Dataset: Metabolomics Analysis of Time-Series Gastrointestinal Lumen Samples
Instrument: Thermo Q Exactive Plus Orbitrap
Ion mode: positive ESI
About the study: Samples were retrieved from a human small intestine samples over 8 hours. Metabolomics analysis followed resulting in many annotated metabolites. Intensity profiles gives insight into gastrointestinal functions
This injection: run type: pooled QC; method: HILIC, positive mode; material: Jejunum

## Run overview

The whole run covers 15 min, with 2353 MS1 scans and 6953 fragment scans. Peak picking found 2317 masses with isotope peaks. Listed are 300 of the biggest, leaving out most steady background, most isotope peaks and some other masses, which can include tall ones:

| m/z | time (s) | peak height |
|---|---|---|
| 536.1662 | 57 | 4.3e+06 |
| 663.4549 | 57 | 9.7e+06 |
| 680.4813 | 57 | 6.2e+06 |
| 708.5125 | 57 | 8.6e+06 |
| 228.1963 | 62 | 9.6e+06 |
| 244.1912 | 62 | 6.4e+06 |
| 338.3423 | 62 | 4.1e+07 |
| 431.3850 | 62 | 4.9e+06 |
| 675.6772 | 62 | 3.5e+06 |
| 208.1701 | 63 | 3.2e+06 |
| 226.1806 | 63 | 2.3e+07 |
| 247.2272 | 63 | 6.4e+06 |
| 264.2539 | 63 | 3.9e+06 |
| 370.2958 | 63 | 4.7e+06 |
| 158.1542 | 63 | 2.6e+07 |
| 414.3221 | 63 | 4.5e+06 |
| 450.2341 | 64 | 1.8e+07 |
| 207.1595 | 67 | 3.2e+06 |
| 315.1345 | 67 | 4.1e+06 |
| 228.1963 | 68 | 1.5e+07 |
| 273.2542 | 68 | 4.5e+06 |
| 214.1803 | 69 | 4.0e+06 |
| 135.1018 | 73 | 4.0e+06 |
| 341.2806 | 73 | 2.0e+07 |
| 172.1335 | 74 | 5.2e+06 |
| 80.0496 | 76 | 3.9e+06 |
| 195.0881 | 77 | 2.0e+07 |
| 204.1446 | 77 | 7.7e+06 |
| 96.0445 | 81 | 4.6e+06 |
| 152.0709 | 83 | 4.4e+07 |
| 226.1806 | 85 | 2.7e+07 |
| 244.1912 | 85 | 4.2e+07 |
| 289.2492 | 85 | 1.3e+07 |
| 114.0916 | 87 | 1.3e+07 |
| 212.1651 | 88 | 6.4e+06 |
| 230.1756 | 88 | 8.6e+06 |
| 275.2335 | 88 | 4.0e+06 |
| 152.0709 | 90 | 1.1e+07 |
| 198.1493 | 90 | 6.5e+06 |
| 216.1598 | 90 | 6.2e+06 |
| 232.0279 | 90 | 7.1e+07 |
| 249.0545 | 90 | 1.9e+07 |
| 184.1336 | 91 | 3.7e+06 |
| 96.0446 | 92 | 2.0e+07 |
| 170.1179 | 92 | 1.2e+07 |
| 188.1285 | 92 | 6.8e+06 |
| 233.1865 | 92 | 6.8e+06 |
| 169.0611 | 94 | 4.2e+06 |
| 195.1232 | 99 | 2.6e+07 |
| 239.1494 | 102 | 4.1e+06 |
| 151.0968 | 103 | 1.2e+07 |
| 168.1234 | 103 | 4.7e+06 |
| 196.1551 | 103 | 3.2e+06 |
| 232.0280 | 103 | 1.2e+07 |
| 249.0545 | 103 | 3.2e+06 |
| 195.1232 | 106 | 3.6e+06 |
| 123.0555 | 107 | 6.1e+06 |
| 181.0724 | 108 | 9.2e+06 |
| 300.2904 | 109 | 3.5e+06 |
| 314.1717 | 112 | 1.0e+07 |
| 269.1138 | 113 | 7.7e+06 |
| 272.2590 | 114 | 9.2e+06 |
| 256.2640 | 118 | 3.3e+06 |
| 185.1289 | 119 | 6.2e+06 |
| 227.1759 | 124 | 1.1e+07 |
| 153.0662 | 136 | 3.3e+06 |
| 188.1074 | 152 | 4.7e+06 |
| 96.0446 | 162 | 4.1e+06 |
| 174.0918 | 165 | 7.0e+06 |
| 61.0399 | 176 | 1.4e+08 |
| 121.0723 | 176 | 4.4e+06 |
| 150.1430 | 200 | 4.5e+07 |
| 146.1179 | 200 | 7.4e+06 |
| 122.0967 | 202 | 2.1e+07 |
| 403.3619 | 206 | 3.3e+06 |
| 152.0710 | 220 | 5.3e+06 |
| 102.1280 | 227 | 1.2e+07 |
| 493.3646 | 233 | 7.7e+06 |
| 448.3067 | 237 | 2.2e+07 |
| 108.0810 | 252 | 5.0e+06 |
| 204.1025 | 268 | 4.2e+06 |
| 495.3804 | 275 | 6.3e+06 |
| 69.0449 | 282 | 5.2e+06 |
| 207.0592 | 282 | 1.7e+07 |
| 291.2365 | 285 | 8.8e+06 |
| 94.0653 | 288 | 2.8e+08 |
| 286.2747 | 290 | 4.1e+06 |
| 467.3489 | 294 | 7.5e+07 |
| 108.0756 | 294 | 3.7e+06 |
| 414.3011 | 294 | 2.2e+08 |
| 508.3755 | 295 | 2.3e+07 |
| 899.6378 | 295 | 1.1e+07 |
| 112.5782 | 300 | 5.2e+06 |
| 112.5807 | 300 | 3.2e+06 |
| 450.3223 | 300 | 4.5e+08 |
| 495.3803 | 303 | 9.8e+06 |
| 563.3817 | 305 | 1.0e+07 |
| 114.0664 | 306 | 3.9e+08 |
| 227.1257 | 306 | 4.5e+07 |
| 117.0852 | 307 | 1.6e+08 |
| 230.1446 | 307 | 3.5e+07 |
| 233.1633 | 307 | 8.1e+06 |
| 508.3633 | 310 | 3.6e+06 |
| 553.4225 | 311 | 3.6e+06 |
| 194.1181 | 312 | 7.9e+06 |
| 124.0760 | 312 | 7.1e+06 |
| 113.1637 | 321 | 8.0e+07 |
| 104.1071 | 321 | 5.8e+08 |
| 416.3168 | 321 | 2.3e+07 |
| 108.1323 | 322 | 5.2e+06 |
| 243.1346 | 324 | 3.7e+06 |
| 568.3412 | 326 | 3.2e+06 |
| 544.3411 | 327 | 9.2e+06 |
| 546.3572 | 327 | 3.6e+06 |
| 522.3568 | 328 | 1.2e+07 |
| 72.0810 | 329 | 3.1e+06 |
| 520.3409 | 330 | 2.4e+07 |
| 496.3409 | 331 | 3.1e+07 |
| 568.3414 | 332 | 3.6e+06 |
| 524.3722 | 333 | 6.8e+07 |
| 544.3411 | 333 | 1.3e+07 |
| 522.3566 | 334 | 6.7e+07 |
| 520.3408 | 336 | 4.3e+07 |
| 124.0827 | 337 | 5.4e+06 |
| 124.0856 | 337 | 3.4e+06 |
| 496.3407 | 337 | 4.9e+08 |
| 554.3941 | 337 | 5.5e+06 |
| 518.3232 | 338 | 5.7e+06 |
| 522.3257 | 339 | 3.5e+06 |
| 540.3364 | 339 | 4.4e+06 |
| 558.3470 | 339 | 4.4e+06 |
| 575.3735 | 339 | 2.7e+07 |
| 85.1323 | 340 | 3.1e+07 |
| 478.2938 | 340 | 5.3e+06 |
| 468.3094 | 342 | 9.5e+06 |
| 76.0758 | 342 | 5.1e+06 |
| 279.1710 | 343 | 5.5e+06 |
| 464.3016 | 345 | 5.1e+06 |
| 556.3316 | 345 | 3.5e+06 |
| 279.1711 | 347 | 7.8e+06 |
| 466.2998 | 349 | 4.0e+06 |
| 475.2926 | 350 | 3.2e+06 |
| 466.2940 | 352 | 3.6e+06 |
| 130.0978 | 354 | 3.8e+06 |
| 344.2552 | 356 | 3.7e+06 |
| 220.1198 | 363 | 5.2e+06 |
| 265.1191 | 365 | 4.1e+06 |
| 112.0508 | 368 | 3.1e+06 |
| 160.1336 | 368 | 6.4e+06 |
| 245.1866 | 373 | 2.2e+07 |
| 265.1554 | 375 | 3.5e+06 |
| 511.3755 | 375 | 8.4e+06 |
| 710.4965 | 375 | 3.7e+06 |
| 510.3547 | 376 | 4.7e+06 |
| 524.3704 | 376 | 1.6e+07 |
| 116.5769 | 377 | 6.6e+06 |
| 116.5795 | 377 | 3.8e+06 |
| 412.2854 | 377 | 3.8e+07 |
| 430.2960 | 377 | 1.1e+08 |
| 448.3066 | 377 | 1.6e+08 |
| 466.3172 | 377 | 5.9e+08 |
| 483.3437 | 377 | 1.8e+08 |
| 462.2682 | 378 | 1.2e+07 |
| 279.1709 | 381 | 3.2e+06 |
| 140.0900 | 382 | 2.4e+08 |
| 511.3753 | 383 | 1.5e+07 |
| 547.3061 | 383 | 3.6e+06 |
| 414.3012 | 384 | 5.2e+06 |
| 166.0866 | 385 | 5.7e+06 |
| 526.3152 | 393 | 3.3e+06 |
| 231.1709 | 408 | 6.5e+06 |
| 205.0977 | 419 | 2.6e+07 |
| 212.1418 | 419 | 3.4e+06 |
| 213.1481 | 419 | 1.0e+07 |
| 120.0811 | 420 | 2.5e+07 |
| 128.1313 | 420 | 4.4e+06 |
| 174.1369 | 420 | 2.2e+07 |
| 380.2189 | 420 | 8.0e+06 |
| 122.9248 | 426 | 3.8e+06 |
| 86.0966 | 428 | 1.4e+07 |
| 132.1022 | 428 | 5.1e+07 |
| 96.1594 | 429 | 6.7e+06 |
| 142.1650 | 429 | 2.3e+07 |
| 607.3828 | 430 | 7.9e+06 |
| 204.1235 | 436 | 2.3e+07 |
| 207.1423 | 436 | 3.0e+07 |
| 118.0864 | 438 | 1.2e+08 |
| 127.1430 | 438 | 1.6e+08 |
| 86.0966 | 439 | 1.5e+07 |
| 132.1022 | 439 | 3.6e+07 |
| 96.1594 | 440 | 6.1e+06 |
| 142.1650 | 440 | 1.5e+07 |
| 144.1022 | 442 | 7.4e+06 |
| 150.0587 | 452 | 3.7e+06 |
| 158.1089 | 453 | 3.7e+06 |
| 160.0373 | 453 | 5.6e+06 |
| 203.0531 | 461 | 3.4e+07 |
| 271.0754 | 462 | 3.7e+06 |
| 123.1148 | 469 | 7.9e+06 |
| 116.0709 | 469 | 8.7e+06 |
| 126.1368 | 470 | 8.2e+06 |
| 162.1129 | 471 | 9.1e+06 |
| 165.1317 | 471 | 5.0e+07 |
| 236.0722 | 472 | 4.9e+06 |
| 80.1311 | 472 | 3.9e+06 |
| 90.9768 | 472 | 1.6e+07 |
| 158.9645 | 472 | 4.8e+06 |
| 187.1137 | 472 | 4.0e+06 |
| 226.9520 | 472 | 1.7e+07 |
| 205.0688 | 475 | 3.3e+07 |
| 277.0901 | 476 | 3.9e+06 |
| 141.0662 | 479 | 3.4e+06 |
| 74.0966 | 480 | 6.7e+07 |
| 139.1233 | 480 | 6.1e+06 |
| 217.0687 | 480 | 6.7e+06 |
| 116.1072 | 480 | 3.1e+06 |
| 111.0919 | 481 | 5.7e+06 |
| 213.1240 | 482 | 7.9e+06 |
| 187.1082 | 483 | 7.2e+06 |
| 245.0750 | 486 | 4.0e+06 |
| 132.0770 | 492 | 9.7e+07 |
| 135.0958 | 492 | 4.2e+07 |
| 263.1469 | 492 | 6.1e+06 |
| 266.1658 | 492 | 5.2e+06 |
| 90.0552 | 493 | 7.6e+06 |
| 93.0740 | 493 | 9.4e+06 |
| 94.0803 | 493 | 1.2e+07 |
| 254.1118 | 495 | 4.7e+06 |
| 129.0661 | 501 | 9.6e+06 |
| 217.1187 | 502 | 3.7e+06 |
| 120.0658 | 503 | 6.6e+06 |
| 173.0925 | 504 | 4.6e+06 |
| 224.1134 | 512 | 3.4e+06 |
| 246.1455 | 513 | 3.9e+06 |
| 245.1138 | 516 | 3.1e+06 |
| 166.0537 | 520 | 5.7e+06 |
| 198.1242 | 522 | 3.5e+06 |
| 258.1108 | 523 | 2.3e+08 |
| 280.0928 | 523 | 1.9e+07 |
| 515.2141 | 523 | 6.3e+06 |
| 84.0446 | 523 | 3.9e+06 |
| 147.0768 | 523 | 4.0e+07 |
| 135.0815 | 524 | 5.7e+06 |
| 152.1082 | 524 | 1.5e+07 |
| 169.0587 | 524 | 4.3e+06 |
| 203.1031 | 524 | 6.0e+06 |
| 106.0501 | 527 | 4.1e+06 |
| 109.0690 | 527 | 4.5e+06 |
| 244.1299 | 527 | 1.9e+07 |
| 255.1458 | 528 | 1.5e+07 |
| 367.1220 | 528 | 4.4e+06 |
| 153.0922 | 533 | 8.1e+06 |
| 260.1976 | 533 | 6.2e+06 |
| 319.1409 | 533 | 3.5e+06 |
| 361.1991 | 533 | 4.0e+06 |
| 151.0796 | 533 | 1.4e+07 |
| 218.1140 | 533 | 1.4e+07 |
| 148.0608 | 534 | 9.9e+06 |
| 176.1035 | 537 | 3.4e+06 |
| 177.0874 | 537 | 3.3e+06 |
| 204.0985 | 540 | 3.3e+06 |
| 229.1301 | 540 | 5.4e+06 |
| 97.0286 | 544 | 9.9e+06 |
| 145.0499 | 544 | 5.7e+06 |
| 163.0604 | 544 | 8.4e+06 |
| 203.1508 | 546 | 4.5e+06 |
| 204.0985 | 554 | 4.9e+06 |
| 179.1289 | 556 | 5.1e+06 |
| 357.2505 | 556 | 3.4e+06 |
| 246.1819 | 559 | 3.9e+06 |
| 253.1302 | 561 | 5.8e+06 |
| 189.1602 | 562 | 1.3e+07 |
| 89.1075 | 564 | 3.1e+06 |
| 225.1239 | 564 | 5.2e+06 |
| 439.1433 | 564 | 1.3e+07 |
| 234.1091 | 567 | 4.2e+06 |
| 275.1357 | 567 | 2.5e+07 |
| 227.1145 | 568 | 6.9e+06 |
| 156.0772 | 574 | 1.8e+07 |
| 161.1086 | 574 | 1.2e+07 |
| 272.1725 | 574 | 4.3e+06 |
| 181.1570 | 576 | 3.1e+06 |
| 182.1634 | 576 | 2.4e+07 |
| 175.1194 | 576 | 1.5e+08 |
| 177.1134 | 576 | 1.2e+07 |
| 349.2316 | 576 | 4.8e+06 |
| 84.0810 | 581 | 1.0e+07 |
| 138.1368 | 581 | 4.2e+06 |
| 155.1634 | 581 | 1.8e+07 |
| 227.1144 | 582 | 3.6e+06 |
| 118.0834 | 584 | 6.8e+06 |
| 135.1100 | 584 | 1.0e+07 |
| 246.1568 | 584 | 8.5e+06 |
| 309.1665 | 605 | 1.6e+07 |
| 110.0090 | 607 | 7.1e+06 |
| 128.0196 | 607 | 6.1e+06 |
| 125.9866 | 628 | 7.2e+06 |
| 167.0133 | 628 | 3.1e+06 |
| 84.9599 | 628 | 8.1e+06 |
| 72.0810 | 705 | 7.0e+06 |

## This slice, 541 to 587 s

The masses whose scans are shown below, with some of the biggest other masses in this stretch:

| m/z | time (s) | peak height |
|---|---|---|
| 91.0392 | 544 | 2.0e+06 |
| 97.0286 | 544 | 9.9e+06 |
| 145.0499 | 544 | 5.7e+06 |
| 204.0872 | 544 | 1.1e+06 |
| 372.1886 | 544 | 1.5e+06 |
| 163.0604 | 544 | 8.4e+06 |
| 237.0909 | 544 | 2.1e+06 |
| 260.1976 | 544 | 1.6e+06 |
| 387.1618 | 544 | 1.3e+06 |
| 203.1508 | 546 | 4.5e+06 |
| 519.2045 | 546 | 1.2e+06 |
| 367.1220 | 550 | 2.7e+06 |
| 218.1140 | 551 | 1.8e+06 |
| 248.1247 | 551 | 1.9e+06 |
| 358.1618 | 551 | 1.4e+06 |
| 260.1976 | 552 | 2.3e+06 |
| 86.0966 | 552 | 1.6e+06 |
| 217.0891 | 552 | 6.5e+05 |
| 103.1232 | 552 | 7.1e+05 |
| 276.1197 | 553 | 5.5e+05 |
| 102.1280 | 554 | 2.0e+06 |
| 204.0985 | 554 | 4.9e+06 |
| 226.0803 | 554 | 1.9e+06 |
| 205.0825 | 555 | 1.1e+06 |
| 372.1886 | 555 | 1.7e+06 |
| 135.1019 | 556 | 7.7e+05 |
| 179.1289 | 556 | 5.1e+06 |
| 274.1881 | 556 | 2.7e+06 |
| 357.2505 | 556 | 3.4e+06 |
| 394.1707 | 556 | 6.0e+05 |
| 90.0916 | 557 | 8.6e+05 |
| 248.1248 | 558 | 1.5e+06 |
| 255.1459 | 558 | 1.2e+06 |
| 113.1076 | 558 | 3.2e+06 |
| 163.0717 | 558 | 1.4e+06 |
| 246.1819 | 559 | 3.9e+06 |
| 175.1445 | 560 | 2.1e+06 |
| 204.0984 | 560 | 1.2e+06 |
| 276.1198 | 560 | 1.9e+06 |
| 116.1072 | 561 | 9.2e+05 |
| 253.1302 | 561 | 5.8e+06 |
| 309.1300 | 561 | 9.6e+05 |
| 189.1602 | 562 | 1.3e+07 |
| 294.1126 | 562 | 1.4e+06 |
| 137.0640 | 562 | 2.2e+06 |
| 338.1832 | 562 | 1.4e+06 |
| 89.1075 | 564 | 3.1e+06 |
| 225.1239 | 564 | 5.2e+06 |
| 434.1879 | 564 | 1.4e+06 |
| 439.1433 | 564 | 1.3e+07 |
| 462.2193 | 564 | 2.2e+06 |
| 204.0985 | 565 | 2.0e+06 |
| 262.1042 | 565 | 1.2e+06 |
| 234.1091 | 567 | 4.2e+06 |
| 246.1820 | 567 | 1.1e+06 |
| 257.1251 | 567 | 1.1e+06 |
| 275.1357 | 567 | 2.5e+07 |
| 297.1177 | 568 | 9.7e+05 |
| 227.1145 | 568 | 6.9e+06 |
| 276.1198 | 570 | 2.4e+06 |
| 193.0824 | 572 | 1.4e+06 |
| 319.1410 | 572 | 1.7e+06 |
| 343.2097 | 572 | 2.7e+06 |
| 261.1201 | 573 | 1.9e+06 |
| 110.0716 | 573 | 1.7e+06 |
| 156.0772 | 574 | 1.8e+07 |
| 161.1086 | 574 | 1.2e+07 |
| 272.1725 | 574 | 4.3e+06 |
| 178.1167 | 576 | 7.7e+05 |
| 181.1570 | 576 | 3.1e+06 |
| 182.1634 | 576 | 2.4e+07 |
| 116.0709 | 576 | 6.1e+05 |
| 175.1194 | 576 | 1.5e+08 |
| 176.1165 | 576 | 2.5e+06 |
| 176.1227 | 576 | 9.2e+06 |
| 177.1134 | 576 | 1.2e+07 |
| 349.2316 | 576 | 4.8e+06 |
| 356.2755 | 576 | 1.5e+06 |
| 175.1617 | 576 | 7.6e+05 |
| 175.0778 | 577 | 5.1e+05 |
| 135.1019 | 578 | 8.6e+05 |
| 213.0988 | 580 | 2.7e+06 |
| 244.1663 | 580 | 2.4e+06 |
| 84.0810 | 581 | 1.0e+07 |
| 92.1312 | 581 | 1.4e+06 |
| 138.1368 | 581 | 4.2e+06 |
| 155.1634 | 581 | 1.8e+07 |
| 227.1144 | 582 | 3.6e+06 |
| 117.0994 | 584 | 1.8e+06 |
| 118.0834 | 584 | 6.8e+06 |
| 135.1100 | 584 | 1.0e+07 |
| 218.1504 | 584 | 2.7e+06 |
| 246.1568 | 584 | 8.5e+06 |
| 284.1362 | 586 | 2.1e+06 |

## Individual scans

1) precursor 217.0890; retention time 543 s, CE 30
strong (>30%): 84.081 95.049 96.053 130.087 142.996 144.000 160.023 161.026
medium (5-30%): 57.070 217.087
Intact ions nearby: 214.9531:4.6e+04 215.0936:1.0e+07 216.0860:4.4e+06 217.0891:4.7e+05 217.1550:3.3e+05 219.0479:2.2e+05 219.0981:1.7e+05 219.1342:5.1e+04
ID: Probably not a sample metabolite as such: magnesium adduct ion, MgC4H16N3O4Na+. Estimated probability 0.55.

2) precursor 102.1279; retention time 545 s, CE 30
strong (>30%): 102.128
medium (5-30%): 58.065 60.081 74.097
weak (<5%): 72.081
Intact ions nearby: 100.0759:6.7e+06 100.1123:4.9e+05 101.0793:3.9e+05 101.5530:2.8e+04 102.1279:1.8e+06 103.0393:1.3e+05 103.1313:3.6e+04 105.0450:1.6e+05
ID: The ion is C6H16N+. Estimated probability 1.00. Likely class: Organonitrogen compounds.
Fragment ions:
  102.128 precursor
  74.097 C4H12N+ (C2H4 lost)
  72.081 C4H10N+ (C2H6 lost)
  60.081 C3H10N+ (C3H6 lost)
  58.065 C3H8N+ (C3H8 lost)

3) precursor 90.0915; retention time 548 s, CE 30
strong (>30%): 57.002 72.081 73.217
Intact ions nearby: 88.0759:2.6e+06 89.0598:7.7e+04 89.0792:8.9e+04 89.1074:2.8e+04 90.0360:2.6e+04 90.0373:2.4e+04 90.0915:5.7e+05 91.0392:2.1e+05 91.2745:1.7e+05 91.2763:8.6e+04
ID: Ion C4H12NO+, likely [M+H]+ of C4H11NO; structure open. Much of the strong signal is not assigned to this ion.

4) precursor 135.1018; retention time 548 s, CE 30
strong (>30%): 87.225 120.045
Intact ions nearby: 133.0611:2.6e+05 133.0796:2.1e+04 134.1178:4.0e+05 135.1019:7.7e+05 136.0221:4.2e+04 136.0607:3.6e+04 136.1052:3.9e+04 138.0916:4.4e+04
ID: Ion formula probably C6H15O3+. A better scan would help confirm this. Much of the strong signal is not assigned to this ion.

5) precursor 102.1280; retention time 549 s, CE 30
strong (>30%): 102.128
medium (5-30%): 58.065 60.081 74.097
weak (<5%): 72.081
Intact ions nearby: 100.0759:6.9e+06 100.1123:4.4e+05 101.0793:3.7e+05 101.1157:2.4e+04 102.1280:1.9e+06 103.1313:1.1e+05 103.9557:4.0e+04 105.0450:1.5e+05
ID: The ion is C6H16N+. Estimated probability 1.00. Likely class: Organonitrogen compounds.
Fragment ions:
  102.128 precursor
  74.097 C4H12N+ (C2H4 lost)
  72.081 C4H10N+ (C2H6 lost)
  60.081 C3H10N+ (C3H6 lost)
  58.065 C3H8N+ (C3H8 lost)

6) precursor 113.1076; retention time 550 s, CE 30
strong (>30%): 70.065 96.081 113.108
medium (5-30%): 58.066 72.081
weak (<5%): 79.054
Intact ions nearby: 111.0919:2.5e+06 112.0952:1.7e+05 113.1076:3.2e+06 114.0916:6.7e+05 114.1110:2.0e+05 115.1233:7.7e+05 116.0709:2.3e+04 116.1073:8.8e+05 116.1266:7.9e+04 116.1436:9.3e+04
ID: The ion is C6H13N2+. Estimated probability 1.00.
Fragment ions:
  113.108 precursor
  96.081 C6H10N+ (NH3 lost)
  72.081 C4H10N+ (C2H3N lost)
  70.065 C4H8N+ (C2H5N lost)
  58.066 C3H8N+ (C3H5N lost)

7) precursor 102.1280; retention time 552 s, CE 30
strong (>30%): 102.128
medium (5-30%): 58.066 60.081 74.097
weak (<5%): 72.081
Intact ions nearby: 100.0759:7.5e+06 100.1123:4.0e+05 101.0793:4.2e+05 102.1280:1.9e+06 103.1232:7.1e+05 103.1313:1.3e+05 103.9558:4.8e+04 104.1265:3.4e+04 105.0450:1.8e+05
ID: Ion C6H16N+, likely [M+H]+ of C6H15N; structure open. Estimated probability 0.97. Likely class: Organonitrogen compounds.
Possible structures for C6H15N [M+H]+ (probability):
  Dipropylamine, CCCNCCC, p=0.39
  Triethylamine, CCN(CC)CC, p=0.07
  something else, p=0.54
Fragment ions:
  102.128 precursor
  74.097 C4H12N+ (C2H4 lost)
  72.081 C4H10N+ (C2H6 lost)
  60.081 C3H10N+ (C3H6 lost)
  58.066 C3H8N+ (C3H8 lost)

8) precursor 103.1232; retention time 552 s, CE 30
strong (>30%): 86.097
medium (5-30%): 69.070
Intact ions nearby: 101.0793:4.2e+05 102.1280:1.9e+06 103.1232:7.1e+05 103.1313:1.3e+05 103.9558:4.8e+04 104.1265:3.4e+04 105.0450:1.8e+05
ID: Best structure, with high confidence: Cadaverine, NCCCCCN (C5H14N2, [M+H]+). Estimated probability 0.91. Likely class: Organonitrogen compounds.
Possible structures for C5H14N2 [M+H]+ (probability):
  Cadaverine, NCCCCCN, p=0.91
  something else, p=0.09
Fragment ions:
  86.097 C5H12N+ (NH3 lost)

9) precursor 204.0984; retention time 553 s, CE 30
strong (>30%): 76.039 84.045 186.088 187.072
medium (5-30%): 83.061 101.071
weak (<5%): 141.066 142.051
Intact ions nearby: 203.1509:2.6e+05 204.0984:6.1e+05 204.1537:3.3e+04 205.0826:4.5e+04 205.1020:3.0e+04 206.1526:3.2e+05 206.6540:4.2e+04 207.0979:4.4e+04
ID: [M+H]+ of C7H13N3O4; a weak lead is NC(=O)CCC(N)C(=O)NCC(=O)O or something close to it. Estimated probability 0.64. Likely class: Carboxylic acids and derivatives.
Fragment ions:
  187.072 C7H11N2O4+ (NH3 lost)
  186.088 C7H12N3O3+ (H2O lost)
  142.051 C6H8NO3+ (CH6N2O lost)
  141.066 C6H9N2O2+ (CH5NO2 lost)
  101.071 C4H9N2O+ (C3H5NO3 lost)
  84.045 C4H6NO+ (C3H8N2O3 lost)
  83.061 C4H7N2+ (C3H7NO4 lost)
  76.039 C2H6NO2+ (C5H8N2O2 lost)

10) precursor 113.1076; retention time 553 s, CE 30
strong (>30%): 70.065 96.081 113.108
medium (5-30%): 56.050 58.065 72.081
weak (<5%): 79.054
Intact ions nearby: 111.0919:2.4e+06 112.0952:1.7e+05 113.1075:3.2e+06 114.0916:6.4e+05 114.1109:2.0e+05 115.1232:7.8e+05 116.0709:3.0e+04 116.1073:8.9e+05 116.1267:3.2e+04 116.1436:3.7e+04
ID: The ion is C6H13N2+. Estimated probability 1.00.
Fragment ions:
  113.108 precursor
  96.081 C6H10N+ (NH3 lost)
  72.081 C4H10N+ (C2H3N lost)
  70.065 C4H8N+ (C2H5N lost)
  58.065 C3H8N+ (C3H5N lost)
  56.050 C3H6N+ (C3H7N lost)

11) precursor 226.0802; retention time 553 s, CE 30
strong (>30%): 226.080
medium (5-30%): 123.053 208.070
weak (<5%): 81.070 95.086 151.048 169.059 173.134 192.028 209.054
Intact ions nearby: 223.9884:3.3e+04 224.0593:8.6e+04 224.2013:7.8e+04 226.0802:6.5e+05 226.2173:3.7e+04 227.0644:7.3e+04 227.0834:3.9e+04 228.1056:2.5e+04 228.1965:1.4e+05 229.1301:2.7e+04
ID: Elutes with scan 9, and together they fit one molecule, C7H13N3O4, as [M+H]+ there and [M+Na]+ here. That would make the ion C7H13N3NaO4+.
Possible structures for C7H13N3O4 [M+Na]+ (probability):
  Glycyl-L-glutamine, NCC(=O)NC(CCC(N)=O)C(=O)O, p=0.23
  NC(=O)CCC(N)C(=O)NCC(=O)O, p=0.19
  something else, p=0.58
Fragment ions:
  226.080 precursor
  209.054 C7H10N2NaO4+ (NH3 lost)
  208.070 C7H11N3NaO3+ (H2O lost)
  169.059 C5H10N2NaO3+ (C2H3NO lost)
  151.048 C5H8N2NaO2+ (C2H5NO2 lost)
  123.053 C4H8N2NaO+ (C3H5NO3 lost)
  81.070 C6H9+ (CH4N3NaO4 lost)

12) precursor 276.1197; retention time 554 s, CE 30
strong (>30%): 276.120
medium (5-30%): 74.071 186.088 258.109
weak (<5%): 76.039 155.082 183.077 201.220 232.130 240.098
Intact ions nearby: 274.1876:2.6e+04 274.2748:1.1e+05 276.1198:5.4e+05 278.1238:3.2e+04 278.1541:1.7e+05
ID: Ion formula probably C10H18N3O6+. Estimated probability 0.73.
Fragment ions:
  276.120 precursor
  258.109 C10H16N3O5+ (H2O lost)
  240.098 C10H14N3O4+ (2 H2O lost)
  232.130 C9H18N3O4+ (CO2 lost)
  186.088 C7H12N3O3+ (C3H6O3 lost)
  183.077 C8H11N2O3+ (C2H7NO3 lost)
  155.082 C7H11N2O2+ (C3H7NO4 lost)
  76.039 C2H6NO2+

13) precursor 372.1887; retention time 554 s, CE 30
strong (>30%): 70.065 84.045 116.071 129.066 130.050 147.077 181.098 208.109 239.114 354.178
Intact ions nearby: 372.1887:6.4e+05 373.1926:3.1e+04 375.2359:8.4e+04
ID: Ion C15H26N5O6+, likely [M+H]+ of C15H25N5O6; structure open. Estimated probability 1.00.
Possible structures for C15H25N5O6 [M+H]+ (probability):
  Gln-Gln-Pro, NC(=O)CCC(N)C(=O)NC(CCC(N)=O)C(=O)N1CCCC1C(=O)O, p=0.14
  Gln-Pro-Gln, NC(=O)CCC(N)C(=O)N1CCCC1C(=O)NC(CCC(N)=O)C(=O)O, p=0.04
  something else, p=0.82
Fragment ions:
  354.178 C15H24N5O5+ (H2O lost)
  239.114 C10H15N4O3+ (C5H11NO3 lost)
  208.109 C10H14N3O2+ (C5H12N2O4 lost)
  181.098 C9H13N2O2+ (C6H13N3O4 lost)
  147.077 C5H11N2O3+
  130.050 C5H8NO3+
  129.066 C5H9N2O2+
  116.071 C5H10NO2+
  84.045 C4H6NO+
  70.065 C4H8N+

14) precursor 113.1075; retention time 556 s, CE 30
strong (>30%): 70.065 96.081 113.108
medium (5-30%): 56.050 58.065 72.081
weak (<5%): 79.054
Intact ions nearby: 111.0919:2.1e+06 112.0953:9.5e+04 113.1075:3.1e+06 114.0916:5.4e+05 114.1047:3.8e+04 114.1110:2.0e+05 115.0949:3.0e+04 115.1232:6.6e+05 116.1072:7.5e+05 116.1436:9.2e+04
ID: The ion is C6H13N2+. Estimated probability 1.00.
Fragment ions:
  113.108 precursor
  96.081 C6H10N+ (NH3 lost)
  72.081 C4H10N+ (C2H3N lost)
  70.065 C4H8N+ (C2H5N lost)
  58.065 C3H8N+ (C3H5N lost)
  56.050 C3H6N+ (C3H7N lost)

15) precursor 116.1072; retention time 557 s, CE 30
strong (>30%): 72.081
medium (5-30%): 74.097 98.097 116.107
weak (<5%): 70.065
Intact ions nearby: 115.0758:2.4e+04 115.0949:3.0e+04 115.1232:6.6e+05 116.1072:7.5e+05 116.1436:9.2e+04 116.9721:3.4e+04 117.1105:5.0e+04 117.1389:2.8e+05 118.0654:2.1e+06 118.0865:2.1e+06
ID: The ion is C6H14NO+. Estimated probability 1.00.
Fragment ions:
  116.107 precursor
  98.097 C6H12N+ (H2O lost)
  74.097 C4H12N+ (C2H2O lost)
  72.081 C4H10N+ (C2H4O lost)
  70.065 C4H8N+ (C2H6O lost)

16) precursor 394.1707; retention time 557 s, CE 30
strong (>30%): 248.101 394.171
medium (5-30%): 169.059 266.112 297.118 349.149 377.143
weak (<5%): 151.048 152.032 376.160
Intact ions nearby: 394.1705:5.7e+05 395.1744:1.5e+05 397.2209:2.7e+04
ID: Comes out with scan 13, and the two masses fit one molecule, C15H25N5O6, as [M+H]+ there and [M+Na]+ here. That would make the ion C15H25N5NaO6+.
Possible structures for C15H25N5O6 [M+Na]+ (probability):
  Pro-Gln-Gln, NC(=O)CCC(NC(=O)C(CCC(N)=O)NC(=O)C1CCCN1)C(=O)O, p=0.46
  something else, p=0.54
Fragment ions:
  394.171 precursor
  376.160 C15H23N5NaO5+ (H2O lost)
  349.149 C14H22N4NaO5+ (CH3NO lost)
  297.118 C10H18N4NaO5+ (C5H7NO lost)
  266.112 C10H17N3NaO4+ (C5H8N2O2 lost)
  248.101 C10H15N3NaO3+ (C5H10N2O3 lost)
  169.059 C5H10N2NaO3+
  152.032 C5H7NNaO3+
  151.048 C5H8N2NaO2+

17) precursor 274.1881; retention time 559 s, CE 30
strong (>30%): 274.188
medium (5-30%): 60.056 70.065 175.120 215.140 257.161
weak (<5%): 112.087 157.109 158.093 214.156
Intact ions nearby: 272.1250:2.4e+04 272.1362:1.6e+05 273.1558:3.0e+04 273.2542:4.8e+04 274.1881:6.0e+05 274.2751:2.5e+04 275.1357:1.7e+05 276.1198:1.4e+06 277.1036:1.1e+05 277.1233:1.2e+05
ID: Ion C11H24N5O3+, likely [M+H]+ of C11H23N5O3; structure open. Estimated probability 0.98. Likely class: Carboxylic acids and derivatives.
Possible structures for C11H23N5O3 [M+H]+ (probability):
  Arg-Val, CC(C)C(NC(=O)C(N)CCCNC(=N)N)C(=O)O, p=0.20
  something else, p=0.80
Fragment ions:
  274.188 precursor
  257.161 C11H21N4O3+ (NH3 lost)
  215.140 C10H19N2O3+ (CH5N3 lost)
  214.156 C10H20N3O2+ (CH4N2O lost)
  175.120 C6H15N4O2+ (C5H9NO lost)
  158.093 C6H12N3O2+ (C5H12N2O lost)
  157.109 C6H13N4O+ (C5H11NO2 lost)
  112.087 C5H10N3+ (C6H14N2O3 lost)
  70.065 C4H8N+

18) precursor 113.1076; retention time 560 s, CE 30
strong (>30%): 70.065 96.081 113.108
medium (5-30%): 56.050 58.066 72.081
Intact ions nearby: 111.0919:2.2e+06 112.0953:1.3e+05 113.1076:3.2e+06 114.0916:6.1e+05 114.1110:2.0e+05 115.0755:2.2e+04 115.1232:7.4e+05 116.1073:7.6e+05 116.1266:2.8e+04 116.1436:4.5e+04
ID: The ion is C6H13N2+. Estimated probability 1.00.
Fragment ions:
  113.108 precursor
  96.081 C6H10N+ (NH3 lost)
  72.081 C4H10N+ (C2H3N lost)
  70.065 C4H8N+ (C2H5N lost)
  58.066 C3H8N+ (C3H5N lost)
  56.050 C3H6N+ (C3H7N lost)

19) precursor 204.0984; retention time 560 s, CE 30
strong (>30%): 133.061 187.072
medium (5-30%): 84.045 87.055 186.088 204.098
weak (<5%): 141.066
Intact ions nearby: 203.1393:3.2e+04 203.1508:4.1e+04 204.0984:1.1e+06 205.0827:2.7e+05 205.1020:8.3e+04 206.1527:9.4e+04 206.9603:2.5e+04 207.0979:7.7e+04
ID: Ion C7H14N3O4+, likely [M+H]+ of C7H13N3O4; structure open. Estimated probability 1.00. Likely class: Carboxylic acids and derivatives.
Possible structures for C7H13N3O4 [M+H]+ (probability):
  ala-asn, CC(N)C(=O)NC(CC(N)=O)C(=O)O, p=0.13
  something else, p=0.87
Fragment ions:
  204.098 precursor
  187.072 C7H11N2O4+ (NH3 lost)
  186.088 C7H12N3O3+ (H2O lost)
  141.066 C6H9N2O2+ (CH5NO2 lost)
  133.061 C4H9N2O3+ (C3H5NO lost)
  87.055 C3H7N2O+ (C4H7NO3 lost)
  84.045 C4H6NO+ (C3H8N2O3 lost)

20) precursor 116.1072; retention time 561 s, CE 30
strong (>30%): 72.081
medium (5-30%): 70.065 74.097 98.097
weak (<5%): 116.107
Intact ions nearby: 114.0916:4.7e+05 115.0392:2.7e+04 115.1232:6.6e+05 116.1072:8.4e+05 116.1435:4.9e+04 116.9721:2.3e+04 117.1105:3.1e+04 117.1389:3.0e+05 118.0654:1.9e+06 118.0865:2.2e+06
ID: The ion is C6H14NO+. Estimated probability 1.00.
Fragment ions:
  116.107 precursor
  98.097 C6H12N+ (H2O lost)
  74.097 C4H12N+ (C2H2O lost)
  72.081 C4H10N+ (C2H4O lost)
  70.065 C4H8N+ (C2H6O lost)

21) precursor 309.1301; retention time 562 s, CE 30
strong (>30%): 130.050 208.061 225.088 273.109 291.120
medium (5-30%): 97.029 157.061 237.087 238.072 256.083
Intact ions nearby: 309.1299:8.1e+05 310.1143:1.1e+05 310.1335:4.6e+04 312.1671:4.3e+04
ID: Ion C11H21N2O8+, likely [M+H]+ of C11H20N2O8; structure open. Estimated probability 1.00. Likely class: Carboxylic acids and derivatives.
Possible structures for C11H20N2O8 [M+H]+ (probability):
  NC(=O)CCC(NCC(=O)C(O)C(O)C(O)CO)C(=O)O, p=0.45
  NC(=O)CCC(NC(C=O)C(O)C(O)C(O)CO)C(=O)O (in silico), p=0.03
  something else, p=0.52
Fragment ions:
  291.120 C11H19N2O7+ (H2O lost)
  273.109 C11H17N2O6+ (2 H2O lost)
  256.083 C11H14NO6+ (2 H2O + NH3 lost)
  238.072 C11H12NO5+
  237.087 C11H13N2O4+
  225.088 C10H13N2O4+
  208.061 C10H10NO4+
  157.061 C6H9N2O3+ (C5H12O5 lost)
  130.050 C5H8NO3+ (C6H13NO5 lost)
  97.029 C5H5O2+

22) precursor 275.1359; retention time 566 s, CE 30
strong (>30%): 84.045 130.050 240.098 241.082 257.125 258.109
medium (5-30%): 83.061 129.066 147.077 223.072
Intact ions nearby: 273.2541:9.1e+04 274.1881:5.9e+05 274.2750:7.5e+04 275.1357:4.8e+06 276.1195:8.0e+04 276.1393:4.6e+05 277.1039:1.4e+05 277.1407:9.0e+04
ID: [M+H]+ of C10H18N4O5; a weak lead is H-Gln-Gln-OH, NC(=O)CCC(N)C(=O)NC(CCC(N)=O)C(=O)O or something close to it. Estimated probability 0.50. Likely class: Carboxylic acids and derivatives.
Possible structures for C10H18N4O5 [M+H]+ (probability):
  H-Gln-Gln-OH, NC(=O)CCC(N)C(=O)NC(CCC(N)=O)C(=O)O, p=0.42
  something else, p=0.58
Fragment ions:
  258.109 C10H16N3O5+ (NH3 lost)
  257.125 C10H17N4O4+ (H2O lost)
  240.098 C10H14N3O4+ (H2O + NH3 lost)
  147.077 C5H11N2O3+ (C5H8N2O2 lost)
  130.050 C5H8NO3+ (C5H11N3O2 lost)
  129.066 C5H9N2O2+ (C5H10N2O3 lost)
  84.045 C4H6NO+ (C6H13N3O4 lost)
  83.061 C4H7N2+ (C6H12N2O5 lost)

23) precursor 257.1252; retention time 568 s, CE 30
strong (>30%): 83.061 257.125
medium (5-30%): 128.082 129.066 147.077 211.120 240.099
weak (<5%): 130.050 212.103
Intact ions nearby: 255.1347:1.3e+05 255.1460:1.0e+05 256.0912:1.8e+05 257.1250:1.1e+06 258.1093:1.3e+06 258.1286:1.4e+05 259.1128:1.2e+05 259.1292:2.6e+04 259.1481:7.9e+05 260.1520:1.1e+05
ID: Elutes with scan 22, and together they fit one molecule, C10H18N4O5, as [M+H]+ there and [M+H-H2O]+ here. The ion is then C10H17N4O4+.
Fragment ions:
  257.125 precursor
  240.099 C10H14N3O4+ (NH3 lost)
  212.103 C9H14N3O3+ (CH3NO lost)
  211.120 C9H15N4O2+ (CH2O2 lost)
  147.077 C5H11N2O3+ (C5H6N2O lost)
  130.050 C5H8NO3+ (C5H9N3O lost)
  129.066 C5H9N2O2+ (C5H8N2O2 lost)
  128.082 C5H10N3O+ (C5H7NO3 lost)
  83.061 C4H7N2+ (C6H10N2O4 lost)

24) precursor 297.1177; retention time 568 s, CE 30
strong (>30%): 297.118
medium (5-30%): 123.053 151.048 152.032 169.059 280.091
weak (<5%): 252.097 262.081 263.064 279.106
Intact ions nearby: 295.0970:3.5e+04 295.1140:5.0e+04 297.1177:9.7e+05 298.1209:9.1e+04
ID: Appears at about the same time as scan 22, and together they fit one molecule, C10H18N4O5, as [M+H]+ there and [M+Na]+ here. That would make the ion C10H18N4NaO5+.
Fragment ions:
  297.118 precursor
  280.091 C10H15N3NaO5+ (NH3 lost)
  279.106 C10H16N4NaO4+ (H2O lost)
  169.059 C5H10N2NaO3+ (C5H8N2O2 lost)
  152.032 C5H7NNaO3+ (C5H11N3O2 lost)
  151.048 C5H8N2NaO2+ (C5H10N2O3 lost)
  123.053 C4H8N2NaO+ (C6H10N2O4 lost)

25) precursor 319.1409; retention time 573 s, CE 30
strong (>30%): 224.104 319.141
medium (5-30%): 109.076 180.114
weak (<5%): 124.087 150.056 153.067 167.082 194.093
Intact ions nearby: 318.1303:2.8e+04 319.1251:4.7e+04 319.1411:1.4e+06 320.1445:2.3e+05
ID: Ion formula probably C15H19N4O4+. Estimated probability 0.69. Likely class: Carboxylic acids and derivatives.
Fragment ions:
  319.141 precursor
  224.104 C10H14N3O3+ (C5H5NO lost)
  194.093 C9H12N3O2+ (C6H7NO2 lost)
  180.114 C9H14N3O+ (C6H5NO3 lost)
  167.082 C8H11N2O2+ (C7H8N2O2 lost)
  153.067 C7H9N2O2+ (C8H10N2O2 lost)
  150.056 C8H8NO2+ (C7H11N3O2 lost)
  124.087 C6H10N3+ (C9H9NO4 lost)
  109.076 C6H9N2+

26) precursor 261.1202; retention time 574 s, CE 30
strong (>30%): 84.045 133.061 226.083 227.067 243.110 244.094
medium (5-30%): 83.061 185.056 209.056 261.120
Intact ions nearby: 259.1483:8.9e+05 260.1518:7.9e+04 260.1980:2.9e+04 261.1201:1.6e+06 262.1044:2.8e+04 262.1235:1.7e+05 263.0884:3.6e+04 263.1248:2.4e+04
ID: Ion C9H17N4O5+, likely [M+H]+ of C9H16N4O5; structure open. Estimated probability 1.00. Likely class: Carboxylic acids and derivatives.
Possible structures for C9H16N4O5 [M+H]+ (probability):
  Asn-Gln, NC(=O)CCC(NC(=O)C(N)CC(N)=O)C(=O)O, p=0.12
  Glutaminyl-asparagine, NC(=O)CCC(N)C(=O)NC(CC(N)=O)C(=O)O, p=0.06
  something else, p=0.82
Fragment ions:
  261.120 precursor
  244.094 C9H14N3O5+ (NH3 lost)
  243.110 C9H15N4O4+ (H2O lost)
  226.083 C9H12N3O4+ (H2O + NH3 lost)
  185.056 C7H9N2O4+ (C2H8N2O lost)
  133.061 C4H9N2O3+ (C5H8N2O2 lost)
  84.045 C4H6NO+ (C5H11N3O4 lost)
  83.061 C4H7N2+ (C5H10N2O5 lost)

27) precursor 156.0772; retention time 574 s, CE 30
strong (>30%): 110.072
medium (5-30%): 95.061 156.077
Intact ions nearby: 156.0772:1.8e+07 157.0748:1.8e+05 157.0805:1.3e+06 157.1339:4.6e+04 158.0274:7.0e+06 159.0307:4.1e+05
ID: The ion is C6H10N3O2+. Estimated probability 1.00. Likely class: Carboxylic acids and derivatives. Possibly formed in the source.
Fragment ions:
  156.077 precursor
  110.072 C5H8N3+ (CH2O2 lost)
  95.061 C5H7N2+ (CH3NO2 lost)

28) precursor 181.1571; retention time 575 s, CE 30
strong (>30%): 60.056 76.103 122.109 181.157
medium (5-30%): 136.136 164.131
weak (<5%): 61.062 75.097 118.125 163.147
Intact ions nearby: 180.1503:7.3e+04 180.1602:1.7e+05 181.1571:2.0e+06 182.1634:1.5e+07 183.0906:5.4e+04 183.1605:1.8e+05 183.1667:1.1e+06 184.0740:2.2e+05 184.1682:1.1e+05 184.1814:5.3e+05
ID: Precursor loses NH3 to 164.131, CH3NO to 136.136.

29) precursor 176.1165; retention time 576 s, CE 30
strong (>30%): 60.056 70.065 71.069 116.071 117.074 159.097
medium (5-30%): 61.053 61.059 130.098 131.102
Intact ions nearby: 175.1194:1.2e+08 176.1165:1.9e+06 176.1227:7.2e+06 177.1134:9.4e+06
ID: Low-mass fragments fit 130.098 C5H12N3O+, 116.071 C5H10NO2+, 70.065 C4H8N+. The spectrum may be mixed.

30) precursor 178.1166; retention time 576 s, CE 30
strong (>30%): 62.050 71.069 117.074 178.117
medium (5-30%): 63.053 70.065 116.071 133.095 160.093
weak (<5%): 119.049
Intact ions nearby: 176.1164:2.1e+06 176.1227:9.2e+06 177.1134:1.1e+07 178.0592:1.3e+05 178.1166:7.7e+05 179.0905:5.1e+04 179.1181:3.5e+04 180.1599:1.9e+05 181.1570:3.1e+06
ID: Precursor loses CH3NO to 133.095.

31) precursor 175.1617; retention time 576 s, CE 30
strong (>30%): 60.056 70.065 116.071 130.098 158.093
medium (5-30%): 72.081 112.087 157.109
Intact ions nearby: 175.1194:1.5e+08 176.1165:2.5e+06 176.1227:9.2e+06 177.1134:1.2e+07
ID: Not annotated. The spectrum may be mixed.

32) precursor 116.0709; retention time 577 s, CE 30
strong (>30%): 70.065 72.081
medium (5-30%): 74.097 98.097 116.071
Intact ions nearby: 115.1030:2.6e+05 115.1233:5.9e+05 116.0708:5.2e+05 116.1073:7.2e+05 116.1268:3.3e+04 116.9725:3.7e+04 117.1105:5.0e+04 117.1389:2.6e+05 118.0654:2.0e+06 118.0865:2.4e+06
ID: Ion C5H10NO2+, likely [M+H]+ of C5H9NO2; structure open. Estimated probability 0.81. Likely class: Carboxylic acids and derivatives. A better scan would help confirm this. The spectrum may be mixed.
Possible structures for C5H9NO2 [M+H]+ (probability):
  Proline, O=C(O)C1CCCN1, p=0.31
  something else, p=0.69
Fragment ions:
  116.071 precursor
  72.081 C4H10N+ (CO2 lost)
  70.065 C4H8N+ (CH2O2 lost)

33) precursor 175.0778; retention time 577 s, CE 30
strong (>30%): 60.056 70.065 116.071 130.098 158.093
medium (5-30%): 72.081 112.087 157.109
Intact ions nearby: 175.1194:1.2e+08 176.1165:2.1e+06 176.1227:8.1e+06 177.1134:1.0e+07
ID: Low-mass fragments fit 130.098 C5H12N3O+, 112.087 C5H10N3+. The spectrum may be mixed.

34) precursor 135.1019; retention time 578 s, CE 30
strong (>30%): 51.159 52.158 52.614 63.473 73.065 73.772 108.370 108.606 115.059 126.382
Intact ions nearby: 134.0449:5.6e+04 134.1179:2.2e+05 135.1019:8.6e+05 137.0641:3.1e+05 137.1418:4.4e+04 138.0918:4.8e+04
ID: The ion is C6H15O3+. A better scan would help confirm this. Much of the strong signal is not assigned to this ion.

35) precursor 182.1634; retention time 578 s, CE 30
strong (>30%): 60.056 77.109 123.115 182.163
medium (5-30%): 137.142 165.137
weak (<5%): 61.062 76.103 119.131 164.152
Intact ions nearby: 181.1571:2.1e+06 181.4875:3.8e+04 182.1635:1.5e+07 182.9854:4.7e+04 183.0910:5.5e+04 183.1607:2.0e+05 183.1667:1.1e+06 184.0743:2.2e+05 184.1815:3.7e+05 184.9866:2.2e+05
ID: Precursor loses NH3 to 165.137, CH3NO to 137.142.

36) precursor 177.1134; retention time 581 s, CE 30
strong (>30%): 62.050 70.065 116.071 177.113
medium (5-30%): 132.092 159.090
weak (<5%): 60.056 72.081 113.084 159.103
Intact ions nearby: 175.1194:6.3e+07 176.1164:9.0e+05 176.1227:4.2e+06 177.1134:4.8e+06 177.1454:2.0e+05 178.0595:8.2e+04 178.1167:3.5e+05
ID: Precursor loses CH3NO to 132.092. Low-mass fragments fit 70.065 C4H8N+.

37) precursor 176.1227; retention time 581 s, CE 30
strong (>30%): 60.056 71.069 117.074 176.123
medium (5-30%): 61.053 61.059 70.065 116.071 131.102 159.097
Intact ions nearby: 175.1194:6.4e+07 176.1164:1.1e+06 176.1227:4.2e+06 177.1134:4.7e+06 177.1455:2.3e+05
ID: The ion is C6H15N4O2+. The selected precursor is its M+1 isotope peak.

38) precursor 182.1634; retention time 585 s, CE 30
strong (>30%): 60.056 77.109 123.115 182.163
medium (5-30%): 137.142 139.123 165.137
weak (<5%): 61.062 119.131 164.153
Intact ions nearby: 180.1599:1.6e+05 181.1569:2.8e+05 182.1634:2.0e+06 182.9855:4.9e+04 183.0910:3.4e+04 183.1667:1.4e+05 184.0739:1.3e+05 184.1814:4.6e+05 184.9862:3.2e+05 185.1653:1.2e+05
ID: Precursor loses NH3 to 165.137, CH3NO to 137.142.

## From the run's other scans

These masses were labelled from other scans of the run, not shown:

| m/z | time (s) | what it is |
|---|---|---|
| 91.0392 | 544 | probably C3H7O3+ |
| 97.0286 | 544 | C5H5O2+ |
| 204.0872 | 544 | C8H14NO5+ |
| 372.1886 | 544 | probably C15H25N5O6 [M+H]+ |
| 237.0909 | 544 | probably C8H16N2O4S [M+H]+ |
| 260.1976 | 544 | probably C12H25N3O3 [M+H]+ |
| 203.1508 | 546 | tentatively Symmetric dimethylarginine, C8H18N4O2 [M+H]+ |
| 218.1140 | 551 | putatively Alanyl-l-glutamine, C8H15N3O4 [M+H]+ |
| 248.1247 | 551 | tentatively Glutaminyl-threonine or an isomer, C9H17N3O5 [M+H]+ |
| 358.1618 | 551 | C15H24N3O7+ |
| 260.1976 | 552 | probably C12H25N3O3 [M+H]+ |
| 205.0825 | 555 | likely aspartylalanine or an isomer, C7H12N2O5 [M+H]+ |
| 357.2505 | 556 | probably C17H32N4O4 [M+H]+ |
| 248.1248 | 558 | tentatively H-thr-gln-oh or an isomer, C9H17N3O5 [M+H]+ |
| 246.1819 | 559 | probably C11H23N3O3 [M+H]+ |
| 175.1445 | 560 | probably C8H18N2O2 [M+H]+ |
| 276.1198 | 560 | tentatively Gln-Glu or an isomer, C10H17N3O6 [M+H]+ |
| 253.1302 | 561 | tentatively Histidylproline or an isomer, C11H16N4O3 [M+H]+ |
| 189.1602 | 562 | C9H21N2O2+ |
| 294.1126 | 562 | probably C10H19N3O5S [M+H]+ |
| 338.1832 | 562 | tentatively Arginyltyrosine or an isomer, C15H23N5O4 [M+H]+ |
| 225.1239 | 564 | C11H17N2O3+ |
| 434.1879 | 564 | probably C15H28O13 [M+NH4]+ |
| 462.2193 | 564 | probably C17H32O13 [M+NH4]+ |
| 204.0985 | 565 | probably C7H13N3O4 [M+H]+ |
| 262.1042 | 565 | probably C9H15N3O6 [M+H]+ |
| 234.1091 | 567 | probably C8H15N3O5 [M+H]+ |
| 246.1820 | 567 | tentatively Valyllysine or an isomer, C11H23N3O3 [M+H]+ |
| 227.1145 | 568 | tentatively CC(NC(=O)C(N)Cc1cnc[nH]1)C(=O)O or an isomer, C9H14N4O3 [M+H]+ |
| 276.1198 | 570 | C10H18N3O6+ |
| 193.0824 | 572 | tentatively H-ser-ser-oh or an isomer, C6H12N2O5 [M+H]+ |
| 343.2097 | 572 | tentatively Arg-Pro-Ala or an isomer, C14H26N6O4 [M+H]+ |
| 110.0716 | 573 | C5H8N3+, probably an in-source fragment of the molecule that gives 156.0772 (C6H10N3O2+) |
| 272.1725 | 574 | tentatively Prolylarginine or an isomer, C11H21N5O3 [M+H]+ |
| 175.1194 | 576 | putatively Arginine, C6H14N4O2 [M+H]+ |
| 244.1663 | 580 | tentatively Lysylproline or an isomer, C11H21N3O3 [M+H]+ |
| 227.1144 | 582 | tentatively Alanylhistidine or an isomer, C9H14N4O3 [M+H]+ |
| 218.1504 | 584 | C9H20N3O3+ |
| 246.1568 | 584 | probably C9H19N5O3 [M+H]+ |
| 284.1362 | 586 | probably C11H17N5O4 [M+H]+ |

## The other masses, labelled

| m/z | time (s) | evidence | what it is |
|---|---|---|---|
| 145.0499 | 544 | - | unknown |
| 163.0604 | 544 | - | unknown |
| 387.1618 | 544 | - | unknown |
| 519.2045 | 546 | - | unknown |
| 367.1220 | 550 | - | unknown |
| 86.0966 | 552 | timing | probably [M+H-NH3]+ of the molecule that gives 103.1232 (Cadaverine) |
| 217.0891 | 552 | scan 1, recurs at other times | probably a magnesium adduct ion (perhaps background, or a peak's tail) |
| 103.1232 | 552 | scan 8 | Cadaverine, C5H14N2 [M+H]+ |
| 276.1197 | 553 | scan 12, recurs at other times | tentatively C10H18N3O6+ (perhaps background, or a peak's tail) |
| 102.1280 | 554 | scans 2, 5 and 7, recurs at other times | probably C6H15N [M+H]+ (perhaps background, or a peak's tail) |
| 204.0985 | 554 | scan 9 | tentatively NC(=O)CCC(N)C(=O)NCC(=O)O or an isomer, C7H13N3O4 [M+H]+ |
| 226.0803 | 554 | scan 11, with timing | probably [M+Na]+ of the molecule that gives 204.0985 (tentatively NC(=O)CCC(N)C(=O)NCC(=O)O or an isomer) |
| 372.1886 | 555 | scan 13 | probably C15H25N5O6 [M+H]+ |
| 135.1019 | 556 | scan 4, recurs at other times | tentatively C6H15O3+ (the spectrum may be mixed) (perhaps background, or a peak's tail) |
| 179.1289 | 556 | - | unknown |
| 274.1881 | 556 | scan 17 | probably C11H23N5O3 [M+H]+ |
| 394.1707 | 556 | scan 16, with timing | probably [M+Na]+ of the molecule that gives 372.1886 (C15H25N5O6) |
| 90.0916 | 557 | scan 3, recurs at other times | probably C4H11NO [M+H]+ (the spectrum may be mixed) (perhaps background, or a peak's tail) |
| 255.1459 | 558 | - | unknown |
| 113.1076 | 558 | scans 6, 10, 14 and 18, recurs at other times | C6H13N2+ (perhaps background, or a peak's tail) |
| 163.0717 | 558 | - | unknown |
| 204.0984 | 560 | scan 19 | probably C7H13N3O4 [M+H]+ |
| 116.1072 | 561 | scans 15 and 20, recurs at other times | C6H14NO+ (perhaps background, or a peak's tail) |
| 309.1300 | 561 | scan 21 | probably C11H20N2O8 [M+H]+ |
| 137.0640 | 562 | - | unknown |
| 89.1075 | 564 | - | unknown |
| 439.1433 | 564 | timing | probably [M+Na]+ of the molecule that gives 434.1879 (C15H28O13) |
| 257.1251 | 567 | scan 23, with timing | probably [M+H-H2O]+ of the molecule that gives 275.1357 (tentatively H-Gln-Gln-OH or an isomer) |
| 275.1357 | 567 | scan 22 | tentatively H-Gln-Gln-OH or an isomer, C10H18N4O5 [M+H]+ |
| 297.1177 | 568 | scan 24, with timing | probably [M+Na]+ of the molecule that gives 275.1357 (tentatively H-Gln-Gln-OH or an isomer) |
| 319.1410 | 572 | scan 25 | tentatively C15H19N4O4+ |
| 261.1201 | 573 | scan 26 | probably C9H16N4O5 [M+H]+ |
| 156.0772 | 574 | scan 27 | C6H10N3O2+ |
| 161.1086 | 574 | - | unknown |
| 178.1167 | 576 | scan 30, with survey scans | probably an isotope peak of 175.1194 |
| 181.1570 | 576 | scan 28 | unknown |
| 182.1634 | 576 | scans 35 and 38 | unknown |
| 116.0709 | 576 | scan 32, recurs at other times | probably C5H9NO2 [M+H]+ (the spectrum may be mixed) (perhaps background, or a peak's tail) |
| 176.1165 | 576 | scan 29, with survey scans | probably an isotope peak of 175.1194 |
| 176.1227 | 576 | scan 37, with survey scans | probably an isotope peak of 175.1194 |
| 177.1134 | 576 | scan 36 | unknown |
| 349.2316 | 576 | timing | probably [2M+H]+ of the molecule that gives 175.1194 (putatively Arginine) |
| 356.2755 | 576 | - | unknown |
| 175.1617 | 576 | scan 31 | unknown |
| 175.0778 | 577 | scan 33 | unknown |
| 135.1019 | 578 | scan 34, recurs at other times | probably C6H15O3+ (the spectrum may be mixed) (perhaps background, or a peak's tail) |
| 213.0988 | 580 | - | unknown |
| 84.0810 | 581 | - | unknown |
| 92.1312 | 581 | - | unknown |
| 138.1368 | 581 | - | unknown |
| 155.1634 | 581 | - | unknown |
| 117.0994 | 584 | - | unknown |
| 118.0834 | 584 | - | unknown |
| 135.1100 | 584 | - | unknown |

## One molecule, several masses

- At 552 s, 2 masses probably come from one molecule, Cadaverine (C5H14N2): 103.1232 [M+H]+ and 86.0966 [M+H-NH3]+.
- At 554 s, 2 masses probably come from one molecule, tentatively NC(=O)CCC(N)C(=O)NCC(=O)O or an isomer (C7H13N3O4): 204.0985 [M+H]+ and 226.0803 [M+Na]+.
- At 555 s, 2 masses probably come from one molecule, C15H25N5O6: 372.1886 [M+H]+ and 394.1707 [M+Na]+.
- At 564 s, 2 masses probably come from one molecule, C15H28O13: 434.1879 [M+NH4]+ and 439.1433 [M+Na]+.
- At 567 s, 3 masses probably come from one molecule, tentatively H-Gln-Gln-OH or an isomer (C10H18N4O5): 275.1357 [M+H]+, 297.1177 [M+Na]+ and 257.1251 [M+H-H2O]+.
- At 576 s, 2 masses probably come from one molecule, putatively Arginine (C6H14N4O2): 175.1194 [M+H]+ and 349.2316 [2M+H]+.